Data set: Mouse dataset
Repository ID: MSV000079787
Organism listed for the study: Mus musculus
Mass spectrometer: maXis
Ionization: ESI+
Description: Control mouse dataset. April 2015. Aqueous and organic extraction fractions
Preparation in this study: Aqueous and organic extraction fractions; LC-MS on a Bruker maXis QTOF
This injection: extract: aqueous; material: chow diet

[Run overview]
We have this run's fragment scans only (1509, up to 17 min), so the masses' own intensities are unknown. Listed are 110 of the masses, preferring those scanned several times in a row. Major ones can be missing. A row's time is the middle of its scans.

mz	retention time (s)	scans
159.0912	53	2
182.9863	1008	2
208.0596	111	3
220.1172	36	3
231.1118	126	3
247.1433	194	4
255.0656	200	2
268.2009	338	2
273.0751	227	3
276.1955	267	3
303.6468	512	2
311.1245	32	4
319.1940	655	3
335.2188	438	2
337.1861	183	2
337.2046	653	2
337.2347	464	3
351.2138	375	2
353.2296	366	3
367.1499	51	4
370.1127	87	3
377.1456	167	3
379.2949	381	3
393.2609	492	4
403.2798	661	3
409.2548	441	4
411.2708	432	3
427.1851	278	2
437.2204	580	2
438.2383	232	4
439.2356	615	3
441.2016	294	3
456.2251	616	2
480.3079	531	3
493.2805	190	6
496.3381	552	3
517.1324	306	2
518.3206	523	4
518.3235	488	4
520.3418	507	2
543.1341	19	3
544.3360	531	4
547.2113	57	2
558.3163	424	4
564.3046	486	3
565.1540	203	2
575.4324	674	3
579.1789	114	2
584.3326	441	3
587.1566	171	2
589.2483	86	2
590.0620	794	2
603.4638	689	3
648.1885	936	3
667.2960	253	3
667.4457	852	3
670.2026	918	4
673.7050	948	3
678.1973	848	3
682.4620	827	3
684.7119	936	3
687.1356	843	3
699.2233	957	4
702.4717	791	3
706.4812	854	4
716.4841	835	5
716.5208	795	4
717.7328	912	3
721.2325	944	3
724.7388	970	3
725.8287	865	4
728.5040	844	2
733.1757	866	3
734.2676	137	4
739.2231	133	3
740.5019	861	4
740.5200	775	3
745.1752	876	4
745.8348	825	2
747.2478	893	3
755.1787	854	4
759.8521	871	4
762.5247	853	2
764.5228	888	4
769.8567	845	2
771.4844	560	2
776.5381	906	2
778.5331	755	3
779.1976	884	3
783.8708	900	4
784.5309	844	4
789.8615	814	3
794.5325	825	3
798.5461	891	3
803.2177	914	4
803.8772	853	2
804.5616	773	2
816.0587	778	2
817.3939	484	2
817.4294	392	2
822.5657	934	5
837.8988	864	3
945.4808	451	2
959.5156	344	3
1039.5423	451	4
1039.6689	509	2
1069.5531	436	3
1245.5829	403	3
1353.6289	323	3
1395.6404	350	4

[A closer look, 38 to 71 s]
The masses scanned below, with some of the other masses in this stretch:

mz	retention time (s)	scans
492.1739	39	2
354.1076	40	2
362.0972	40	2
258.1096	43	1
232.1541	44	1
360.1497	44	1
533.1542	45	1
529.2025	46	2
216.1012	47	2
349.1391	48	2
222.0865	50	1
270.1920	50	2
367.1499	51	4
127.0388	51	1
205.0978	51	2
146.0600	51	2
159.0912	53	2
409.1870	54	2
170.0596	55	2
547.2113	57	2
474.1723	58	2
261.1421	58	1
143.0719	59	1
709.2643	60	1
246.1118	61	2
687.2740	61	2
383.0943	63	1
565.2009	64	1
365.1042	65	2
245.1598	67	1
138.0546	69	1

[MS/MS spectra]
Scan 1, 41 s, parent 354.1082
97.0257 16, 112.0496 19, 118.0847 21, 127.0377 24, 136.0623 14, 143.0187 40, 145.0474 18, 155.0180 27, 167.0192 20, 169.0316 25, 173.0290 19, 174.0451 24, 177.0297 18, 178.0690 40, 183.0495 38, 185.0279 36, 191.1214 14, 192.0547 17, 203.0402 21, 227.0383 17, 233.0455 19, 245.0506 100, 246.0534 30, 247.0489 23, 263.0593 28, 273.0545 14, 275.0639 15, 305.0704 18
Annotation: Mass differences fit C6H10O5 to 192.0547, C6H12O6 to 174.0451. Low-mass fragments fit 112.0496 C4H6N3O+.

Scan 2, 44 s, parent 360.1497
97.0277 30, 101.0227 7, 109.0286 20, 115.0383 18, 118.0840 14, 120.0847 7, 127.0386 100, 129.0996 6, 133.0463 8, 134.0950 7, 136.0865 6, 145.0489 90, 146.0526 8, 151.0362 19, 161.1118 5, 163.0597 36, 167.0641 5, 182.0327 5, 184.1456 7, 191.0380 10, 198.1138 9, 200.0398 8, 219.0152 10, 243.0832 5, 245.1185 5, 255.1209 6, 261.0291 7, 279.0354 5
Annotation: The ion is C12H26NO11+. Estimated probability 1.00.
Peaks: m/z 97.0277 C5H5O2+ | m/z 101.0227 C4H5O3+ | m/z 109.0286 C6H5O2+ | m/z 115.0383 C5H7O3+ | m/z 127.0386 C6H7O3+ | m/z 145.0489 C6H9O4+ | m/z 163.0597 C6H11O5+ loss of C6H15NO6 | m/z 200.0398 C4H10NO8+ loss of C8H16O3

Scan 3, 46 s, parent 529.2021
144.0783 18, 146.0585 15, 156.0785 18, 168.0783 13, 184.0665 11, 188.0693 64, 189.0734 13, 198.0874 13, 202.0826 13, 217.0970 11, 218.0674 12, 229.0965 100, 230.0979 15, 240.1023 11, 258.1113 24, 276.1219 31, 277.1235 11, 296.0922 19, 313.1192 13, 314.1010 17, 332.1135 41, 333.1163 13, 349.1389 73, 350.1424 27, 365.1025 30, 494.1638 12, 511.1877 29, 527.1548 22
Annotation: Likely formula C23H32N2O12 ([M+H]+, ion C23H33N2O12+). Estimated probability 0.97.
Peaks: m/z 146.0585 C9H8NO+ | m/z 168.0783 C9H12O3+• | m/z 188.0693 C11H10NO2+ | m/z 198.0874 C10H14O4+• | m/z 217.0970 C12H13N2O2+ | m/z 218.0674 C11H10N2O3+• | m/z 229.0965 C13H13N2O2+ | m/z 240.1023 C15H14NO2+ | m/z 258.1113 C15H16NO3+ | m/z 276.1219 C15H18NO4+ | m/z 332.1135 C17H18NO6+ loss of C6H15NO6 | m/z 349.1389 C17H21N2O6+ loss of C6H12O6 | m/z 365.1025 C21H17O6+ | m/z 494.1638 C23H28NO11+ loss of H2O + NH3 | m/z 511.1877 C23H31N2O11+ loss of H2O

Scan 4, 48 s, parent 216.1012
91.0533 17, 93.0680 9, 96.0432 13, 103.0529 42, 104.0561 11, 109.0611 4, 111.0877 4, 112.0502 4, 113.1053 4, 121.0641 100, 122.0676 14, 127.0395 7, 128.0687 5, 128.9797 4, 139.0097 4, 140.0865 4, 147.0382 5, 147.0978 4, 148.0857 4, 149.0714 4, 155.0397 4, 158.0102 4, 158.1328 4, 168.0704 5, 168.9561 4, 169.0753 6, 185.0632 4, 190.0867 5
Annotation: Likely formula C13H13NO2 ([M+H]+, ion C13H14NO2+). Estimated probability 0.83.
Structure candidates for C13H13NO2 [M+H]+, most likely first: 0.09 4-(2-pyridin-2-yloxyethyl)phenol, Oc1ccc(CCOc2ccccn2)cc1 | 0.06 CC12C=CC(=O)N1C(c1ccccc1)CO2 | 0.85 other
Peaks: m/z 91.0533 C7H7+ loss of C6H7NO2 | m/z 96.0432 C5H6NO+ loss of C8H8O | m/z 103.0529 C8H7+ loss of C5H7NO2 | m/z 121.0641 C8H9O+ loss of C5H5NO | m/z 190.0867 C11H12NO2+ loss of C2H2

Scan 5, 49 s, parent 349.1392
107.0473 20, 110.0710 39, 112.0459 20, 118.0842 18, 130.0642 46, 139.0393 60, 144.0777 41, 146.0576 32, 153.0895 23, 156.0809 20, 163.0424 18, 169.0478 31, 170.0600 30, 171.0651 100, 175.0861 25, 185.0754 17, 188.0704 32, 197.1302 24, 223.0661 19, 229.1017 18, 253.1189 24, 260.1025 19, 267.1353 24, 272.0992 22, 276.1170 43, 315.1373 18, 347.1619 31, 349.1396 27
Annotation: Low-mass fragments fit 156.0809 C11H10N+, 139.0393 C7H7O3+, 130.0642 C9H8N+. Commonly read as 130.0642 (indole methylene), though other structures fit.

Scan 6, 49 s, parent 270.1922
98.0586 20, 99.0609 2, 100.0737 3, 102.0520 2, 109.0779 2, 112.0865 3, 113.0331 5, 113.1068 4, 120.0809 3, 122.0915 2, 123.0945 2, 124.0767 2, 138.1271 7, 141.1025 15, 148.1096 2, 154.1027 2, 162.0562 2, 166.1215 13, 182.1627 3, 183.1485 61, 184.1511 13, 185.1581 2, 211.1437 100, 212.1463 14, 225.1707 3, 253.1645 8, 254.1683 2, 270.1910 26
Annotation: Tentatively cyclo(L-Leu-Arg), CC(C)CC1NC(=O)C(CCCNC(=N)N)NC1=O or a related isomer (C12H23N5O2, [M+H]+). Estimated probability 0.61. Likely class: Carboxylic acids and derivatives.
Peaks: m/z 113.1068 C6H13N2+ loss of C6H11N3O2 | m/z 138.1271 C9H16N+ loss of C3H8N4O2 | m/z 141.1025 C7H13N2O+ loss of C5H11N3O | m/z 166.1215 C10H16NO+ loss of C2H8N4O | m/z 183.1485 C10H19N2O+ loss of C2H5N3O | m/z 211.1437 C11H19N2O2+ loss of CH5N3 | m/z 253.1645 C12H21N4O2+ loss of NH3 | m/z 270.1910 precursor

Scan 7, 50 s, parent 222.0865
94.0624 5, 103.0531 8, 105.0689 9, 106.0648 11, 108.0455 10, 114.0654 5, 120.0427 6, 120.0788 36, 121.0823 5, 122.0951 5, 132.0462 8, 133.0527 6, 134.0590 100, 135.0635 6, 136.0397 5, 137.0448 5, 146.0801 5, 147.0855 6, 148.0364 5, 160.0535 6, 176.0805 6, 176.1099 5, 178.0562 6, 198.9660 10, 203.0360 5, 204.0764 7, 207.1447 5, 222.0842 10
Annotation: Likely formula C10H11N3O3 ([M+H]+, ion C10H12N3O3+). Estimated probability 0.74.
Peaks: m/z 103.0531 C8H7+ loss of C2H5N3O3 | m/z 105.0689 C8H9+ loss of C2H3N3O3 | m/z 106.0648 C7H8N+ loss of C3H4N2O3 | m/z 114.0654 C4H8N3O+ loss of C6H4O2 | m/z 122.0951 C8H12N+ loss of C2N2O3 | m/z 134.0590 C8H8NO+ loss of C2H4N2O2 | m/z 136.0397 C7H6NO2+ loss of C3H6N2O | m/z 176.0805 C9H10N3O+ loss of CH2O2 | m/z 204.0764 C10H10N3O2+ loss of H2O | m/z 222.0842 precursor

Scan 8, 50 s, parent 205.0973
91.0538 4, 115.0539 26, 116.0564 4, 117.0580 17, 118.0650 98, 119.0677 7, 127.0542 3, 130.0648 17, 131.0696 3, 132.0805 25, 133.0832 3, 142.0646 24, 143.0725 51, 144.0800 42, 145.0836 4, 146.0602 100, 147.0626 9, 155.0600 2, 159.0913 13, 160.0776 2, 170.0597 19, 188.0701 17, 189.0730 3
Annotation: [M+H]+ of Tryptophan (C11H12N2O2); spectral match. NC(Cc1c[nH]c2ccccc12)C(=O)O.
Peaks: m/z 91.0538 C7H7+ loss of C4H6N2O2 | m/z 115.0539 C9H7+ loss of C2H6N2O2 | m/z 117.0580 C8H7N+• | m/z 118.0650 C8H8N+ (piece *c1c[nH]c2ccccc12) | m/z 127.0542 C10H7+ loss of CH6N2O2 | m/z 130.0648 C9H8N+ indolylmethyl (quinolinium) | m/z 132.0805 C9H10N+ (piece *Cc1c[nH]c2ccccc12) | m/z 142.0646 C10H8N+ loss of CH5NO2 | m/z 143.0725 C10H9N+• | m/z 144.0800 C10H10N+ loss of CH3NO2 | m/z 146.0602 C9H8NO+ loss of C2H5NO | m/z 159.0913 C10H11N2+ tryptophan immonium | m/z 170.0597 C11H8NO+ loss of H2O + NH3 | m/z 188.0701 C11H10NO2+ loss of NH3

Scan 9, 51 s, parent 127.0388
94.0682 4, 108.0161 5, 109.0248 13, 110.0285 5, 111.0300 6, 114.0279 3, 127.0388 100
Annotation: The ion is C6H7O3+.

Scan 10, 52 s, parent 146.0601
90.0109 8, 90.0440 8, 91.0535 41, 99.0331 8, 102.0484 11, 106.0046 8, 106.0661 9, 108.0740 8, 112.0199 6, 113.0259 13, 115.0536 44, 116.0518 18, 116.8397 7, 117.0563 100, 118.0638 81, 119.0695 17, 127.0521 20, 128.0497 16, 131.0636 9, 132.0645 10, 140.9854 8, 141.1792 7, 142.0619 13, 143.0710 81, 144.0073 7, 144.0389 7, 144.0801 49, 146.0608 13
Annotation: The ion is C9H8NO+. Possibly formed in the source.

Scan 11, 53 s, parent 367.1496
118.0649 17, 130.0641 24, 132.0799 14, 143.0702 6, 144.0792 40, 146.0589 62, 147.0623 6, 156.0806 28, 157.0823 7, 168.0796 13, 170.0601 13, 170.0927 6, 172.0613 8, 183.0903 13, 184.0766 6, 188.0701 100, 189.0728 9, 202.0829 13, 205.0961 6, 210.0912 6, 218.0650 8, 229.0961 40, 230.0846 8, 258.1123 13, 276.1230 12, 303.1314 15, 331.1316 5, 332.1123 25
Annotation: Level 3: C17H22N2O7 | [M+H]+ | 1-beta-D-Glucopyranosyl-L-tryptophan or isomer | c1c(CC(N)C(=O)O)c2ccccc2n1C1OC(CO)C(O)C(O)C1O.
Peaks: m/z 118.0649 C8H8N+ | m/z 130.0641 C9H8N+ | m/z 132.0799 C9H10N+ | m/z 143.0702 C7H11O3+ | m/z 146.0589 C9H8NO+ | m/z 156.0806 C11H10N+ | m/z 168.0796 C12H10N+ loss of C5H13NO7 | m/z 170.0601 C11H8NO+ loss of C6H15NO6 | m/z 183.0903 C12H11N2+ loss of C5H12O7 | m/z 188.0701 C11H10NO2+ loss of C6H13NO5 | m/z 210.0912 C14H12NO+ | m/z 218.0650 C8H12NO6+ loss of C9H11NO | m/z 229.0961 C13H13N2O2+ loss of C4H10O5 | m/z 258.1123 C15H16NO3+ loss of C2H7NO4 | m/z 276.1230 C15H18NO4+ loss of C2H5NO3 | m/z 303.1314 C16H19N2O4+ loss of CH2O2 + H2O | m/z 332.1123 C17H18NO6+ loss of H2O + NH3

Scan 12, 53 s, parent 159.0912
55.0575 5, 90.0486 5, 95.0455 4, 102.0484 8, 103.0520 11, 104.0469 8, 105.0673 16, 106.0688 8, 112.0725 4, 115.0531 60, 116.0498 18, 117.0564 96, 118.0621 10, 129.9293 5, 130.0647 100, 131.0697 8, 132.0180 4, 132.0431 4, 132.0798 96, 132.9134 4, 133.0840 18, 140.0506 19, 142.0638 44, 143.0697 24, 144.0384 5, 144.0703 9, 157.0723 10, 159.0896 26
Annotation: Likely formula C10H10N2 ([M+H]+, ion C10H11N2+). Estimated probability 0.93.
Structure candidates for C10H10N2 [M+H]+, most likely first: 0.39 1,2,3,4-tetrahydropyrrolo[2,3-b]indole, c1ccc2c3c([nH]c2c1)NCC3 | 0.10 3-(aziridin-2-yl)-1H-indole, c1ccc2c(C3CN3)c[nH]c2c1 | 0.06 2-(1H-indol-3-yl)ethanimine, N=CCc1c[nH]c2ccccc12 | 0.45 other
Peaks: m/z 115.0531 C9H7+ loss of CH4N2 | m/z 116.0498 C8H6N+ loss of C2H5N | m/z 117.0564 C8H7N+• | m/z 130.0647 C9H8N+ loss of CH3N | m/z 132.0798 C9H10N+ loss of HCN | m/z 142.0638 C10H8N+ loss of NH3 | m/z 159.0896 precursor

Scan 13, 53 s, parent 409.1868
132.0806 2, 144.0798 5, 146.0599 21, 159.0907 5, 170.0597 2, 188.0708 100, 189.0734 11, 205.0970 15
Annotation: Comes out with scan 8, and the two masses fit one molecule, C11H12N2O2, as [M+H]+ there and [2M+H]+ here. The ion is then C22H25N4O4+.
Peaks: m/z 144.0798 C10H10N+ | m/z 146.0599 C9H8NO+ | m/z 159.0907 C10H11N2+ | m/z 188.0708 C11H10NO2+ | m/z 205.0970 C11H13N2O2+

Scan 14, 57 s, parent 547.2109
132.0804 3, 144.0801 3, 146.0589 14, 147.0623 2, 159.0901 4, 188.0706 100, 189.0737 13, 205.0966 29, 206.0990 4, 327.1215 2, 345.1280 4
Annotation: Tentative formulas, best first: C27H35N2O8S+, score 0.10.

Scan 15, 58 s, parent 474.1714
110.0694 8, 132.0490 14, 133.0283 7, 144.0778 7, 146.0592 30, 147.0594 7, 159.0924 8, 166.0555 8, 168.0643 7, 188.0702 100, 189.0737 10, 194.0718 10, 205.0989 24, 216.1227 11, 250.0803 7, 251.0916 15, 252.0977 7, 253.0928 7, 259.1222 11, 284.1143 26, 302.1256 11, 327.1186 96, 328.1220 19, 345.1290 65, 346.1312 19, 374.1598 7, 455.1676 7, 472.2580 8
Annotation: Likely formula C20H23N7O7 ([M+H]+, ion C20H24N7O7+). Estimated probability 0.95.
Structure candidates for C20H23N7O7 [M+H]+, most likely first: 0.48 Folinic acid, Nc1nc(=O)c2c([nH]1)NCC(CNc1ccc(C(=O)NC(CCC(=O)O)C(=O)O)cc1)N2C=O | 0.22 CN1C(=O)c2nc(N)nc(=O)n2CC1CNc1ccc(C(=O)NC(CCC(=O)O)C(=O)O)cc1 | 0.08 10-Formyltetrahydrofolate, Nc1nc2c(c(=O)[nH]1)NC(CN(C=O)c1ccc(C(=O)NC(CCC(=O)O)C(=O)O)cc1)CN2 | 0.07 Nc1nc(O)c2c(n1)NC(CNc1ccc(C(=O)NC(CCC(=O)O)C(=O)O)cc1)CN2C=O | 0.15 other
Peaks: m/z 133.0283 C8H5O2+ | m/z 146.0592 C9H8NO+ | m/z 168.0643 C8H10NO3+ | m/z 188.0702 C11H10NO2+ | m/z 250.0803 C11H12N3O4+ | m/z 253.0928 C10H13N4O4+ | m/z 284.1143 C14H14N5O2+ loss of C6H10N2O5 | m/z 345.1290 C15H17N6O4+ loss of C5H7NO3

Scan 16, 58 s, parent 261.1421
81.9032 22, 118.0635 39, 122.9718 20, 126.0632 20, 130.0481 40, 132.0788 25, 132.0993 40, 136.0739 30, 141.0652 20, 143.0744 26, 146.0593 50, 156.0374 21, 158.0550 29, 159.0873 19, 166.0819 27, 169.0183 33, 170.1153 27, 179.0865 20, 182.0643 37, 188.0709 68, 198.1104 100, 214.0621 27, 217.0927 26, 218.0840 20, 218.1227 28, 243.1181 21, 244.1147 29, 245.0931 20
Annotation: Mass differences fit NH3 to 244.1147, C5H7NO3 to 132.0993. Low-mass fragments fit 141.0652 C6H9N2O2+.

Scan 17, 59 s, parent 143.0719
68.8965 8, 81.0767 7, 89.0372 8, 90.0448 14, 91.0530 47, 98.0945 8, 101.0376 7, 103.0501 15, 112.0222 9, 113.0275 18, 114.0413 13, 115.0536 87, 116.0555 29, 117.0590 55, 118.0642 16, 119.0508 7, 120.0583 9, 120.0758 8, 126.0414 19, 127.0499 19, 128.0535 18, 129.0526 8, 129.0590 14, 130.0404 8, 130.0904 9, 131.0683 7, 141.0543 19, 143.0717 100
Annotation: Low-mass fragments fit 115.0536 C9H7+, 101.0376 C8H5+.

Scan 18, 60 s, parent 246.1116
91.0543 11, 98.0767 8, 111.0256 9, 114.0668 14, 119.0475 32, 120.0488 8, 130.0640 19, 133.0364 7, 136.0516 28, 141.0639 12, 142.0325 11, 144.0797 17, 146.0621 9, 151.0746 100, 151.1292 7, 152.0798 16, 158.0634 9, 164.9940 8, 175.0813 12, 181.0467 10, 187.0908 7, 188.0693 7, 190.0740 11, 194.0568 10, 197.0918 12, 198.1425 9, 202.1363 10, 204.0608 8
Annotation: The ion is C14H16NO3+. Estimated probability 0.90.
Peaks: m/z 91.0543 C7H7+ loss of C7H9NO3 | m/z 130.0640 C9H8N+ loss of C5H8O3 | m/z 136.0516 C8H8O2+• | m/z 144.0797 C10H10N+ loss of C4H6O3 | m/z 151.0746 C9H11O2+ loss of C5H5NO | m/z 188.0693 C11H10NO2+ loss of C3H6O

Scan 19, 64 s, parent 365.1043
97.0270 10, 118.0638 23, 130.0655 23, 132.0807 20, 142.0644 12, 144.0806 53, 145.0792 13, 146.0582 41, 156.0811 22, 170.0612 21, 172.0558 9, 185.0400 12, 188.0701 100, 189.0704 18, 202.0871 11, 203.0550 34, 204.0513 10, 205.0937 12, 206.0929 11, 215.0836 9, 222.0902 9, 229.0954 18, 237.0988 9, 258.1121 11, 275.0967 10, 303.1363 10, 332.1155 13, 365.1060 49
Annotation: Mass differences fit C6H12O6 to 185.0400. Low-mass fragments fit 156.0811 C11H10N+, 144.0806 C10H10N+, 142.0644 C10H8N+, 132.0807 C9H10N+, 130.0655 C9H8N+. Commonly read as 130.0655 (indole methylene), though other structures fit.

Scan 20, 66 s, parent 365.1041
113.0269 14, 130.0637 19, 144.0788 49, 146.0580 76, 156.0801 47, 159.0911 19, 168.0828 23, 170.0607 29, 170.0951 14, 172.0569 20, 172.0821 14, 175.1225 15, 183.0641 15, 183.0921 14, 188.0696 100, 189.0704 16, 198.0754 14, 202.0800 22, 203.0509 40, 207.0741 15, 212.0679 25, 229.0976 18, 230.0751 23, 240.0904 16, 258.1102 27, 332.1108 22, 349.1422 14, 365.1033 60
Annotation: Mass differences fit C6H10O5 to 203.0509. Low-mass fragments fit 159.0911 C10H11N2+, 156.0801 C11H10N+. Commonly read as 159.0911 (tryptophan immonium), though other structures fit.

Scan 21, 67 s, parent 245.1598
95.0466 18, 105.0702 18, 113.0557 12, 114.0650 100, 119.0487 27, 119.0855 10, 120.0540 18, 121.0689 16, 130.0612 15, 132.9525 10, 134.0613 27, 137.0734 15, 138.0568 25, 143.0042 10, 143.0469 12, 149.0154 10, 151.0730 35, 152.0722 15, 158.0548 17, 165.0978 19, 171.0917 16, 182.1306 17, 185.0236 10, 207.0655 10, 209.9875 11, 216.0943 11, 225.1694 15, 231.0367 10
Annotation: Low-mass fragments fit 114.0650 C4H8N3O+.

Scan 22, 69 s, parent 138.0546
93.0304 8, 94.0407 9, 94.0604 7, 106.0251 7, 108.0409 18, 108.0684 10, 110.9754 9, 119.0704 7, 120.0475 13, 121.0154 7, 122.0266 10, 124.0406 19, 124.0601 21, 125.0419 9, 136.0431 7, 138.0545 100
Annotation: The ion is C7H8NO2+.

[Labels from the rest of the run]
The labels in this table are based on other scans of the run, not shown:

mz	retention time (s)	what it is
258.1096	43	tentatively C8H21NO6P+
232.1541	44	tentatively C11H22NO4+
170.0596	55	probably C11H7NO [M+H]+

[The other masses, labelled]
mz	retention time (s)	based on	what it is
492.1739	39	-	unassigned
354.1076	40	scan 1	unassigned
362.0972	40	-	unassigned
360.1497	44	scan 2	C12H26NO11+
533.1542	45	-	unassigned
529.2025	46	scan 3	probably C23H32N2O12 [M+H]+
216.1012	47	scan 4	probably C13H13NO2 [M+H]+
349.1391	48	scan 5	unassigned
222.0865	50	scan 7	probably C10H11N3O3 [M+H]+
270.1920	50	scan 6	tentatively cyclo(L-Leu-Arg) or an isomer, C12H23N5O2 [M+H]+
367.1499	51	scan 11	tentatively 1-beta-D-Glucopyranosyl-L-tryptophan or an isomer, C17H22N2O7 [M+H]+
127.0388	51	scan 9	probably C6H7O3+
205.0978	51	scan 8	putatively Tryptophan, C11H12N2O2 [M+H]+
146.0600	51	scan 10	probably C9H8NO+
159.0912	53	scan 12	probably C10H10N2 [M+H]+
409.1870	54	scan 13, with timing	probably [2M+H]+ of the molecule that gives 205.0978 (putatively Tryptophan)
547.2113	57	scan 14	unassigned
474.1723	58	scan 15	probably C20H23N7O7 [M+H]+
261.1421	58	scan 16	unassigned
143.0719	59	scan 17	unassigned
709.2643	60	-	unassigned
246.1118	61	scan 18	C14H16NO3+
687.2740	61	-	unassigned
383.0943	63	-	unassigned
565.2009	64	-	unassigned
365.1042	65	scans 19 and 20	unassigned
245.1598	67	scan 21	unassigned
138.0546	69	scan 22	probably C7H8NO2+

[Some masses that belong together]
- At 51 s, 2 masses probably come from one molecule, putatively Tryptophan (C11H12N2O2): 205.0978 [M+H]+ and 409.1870 [2M+H]+.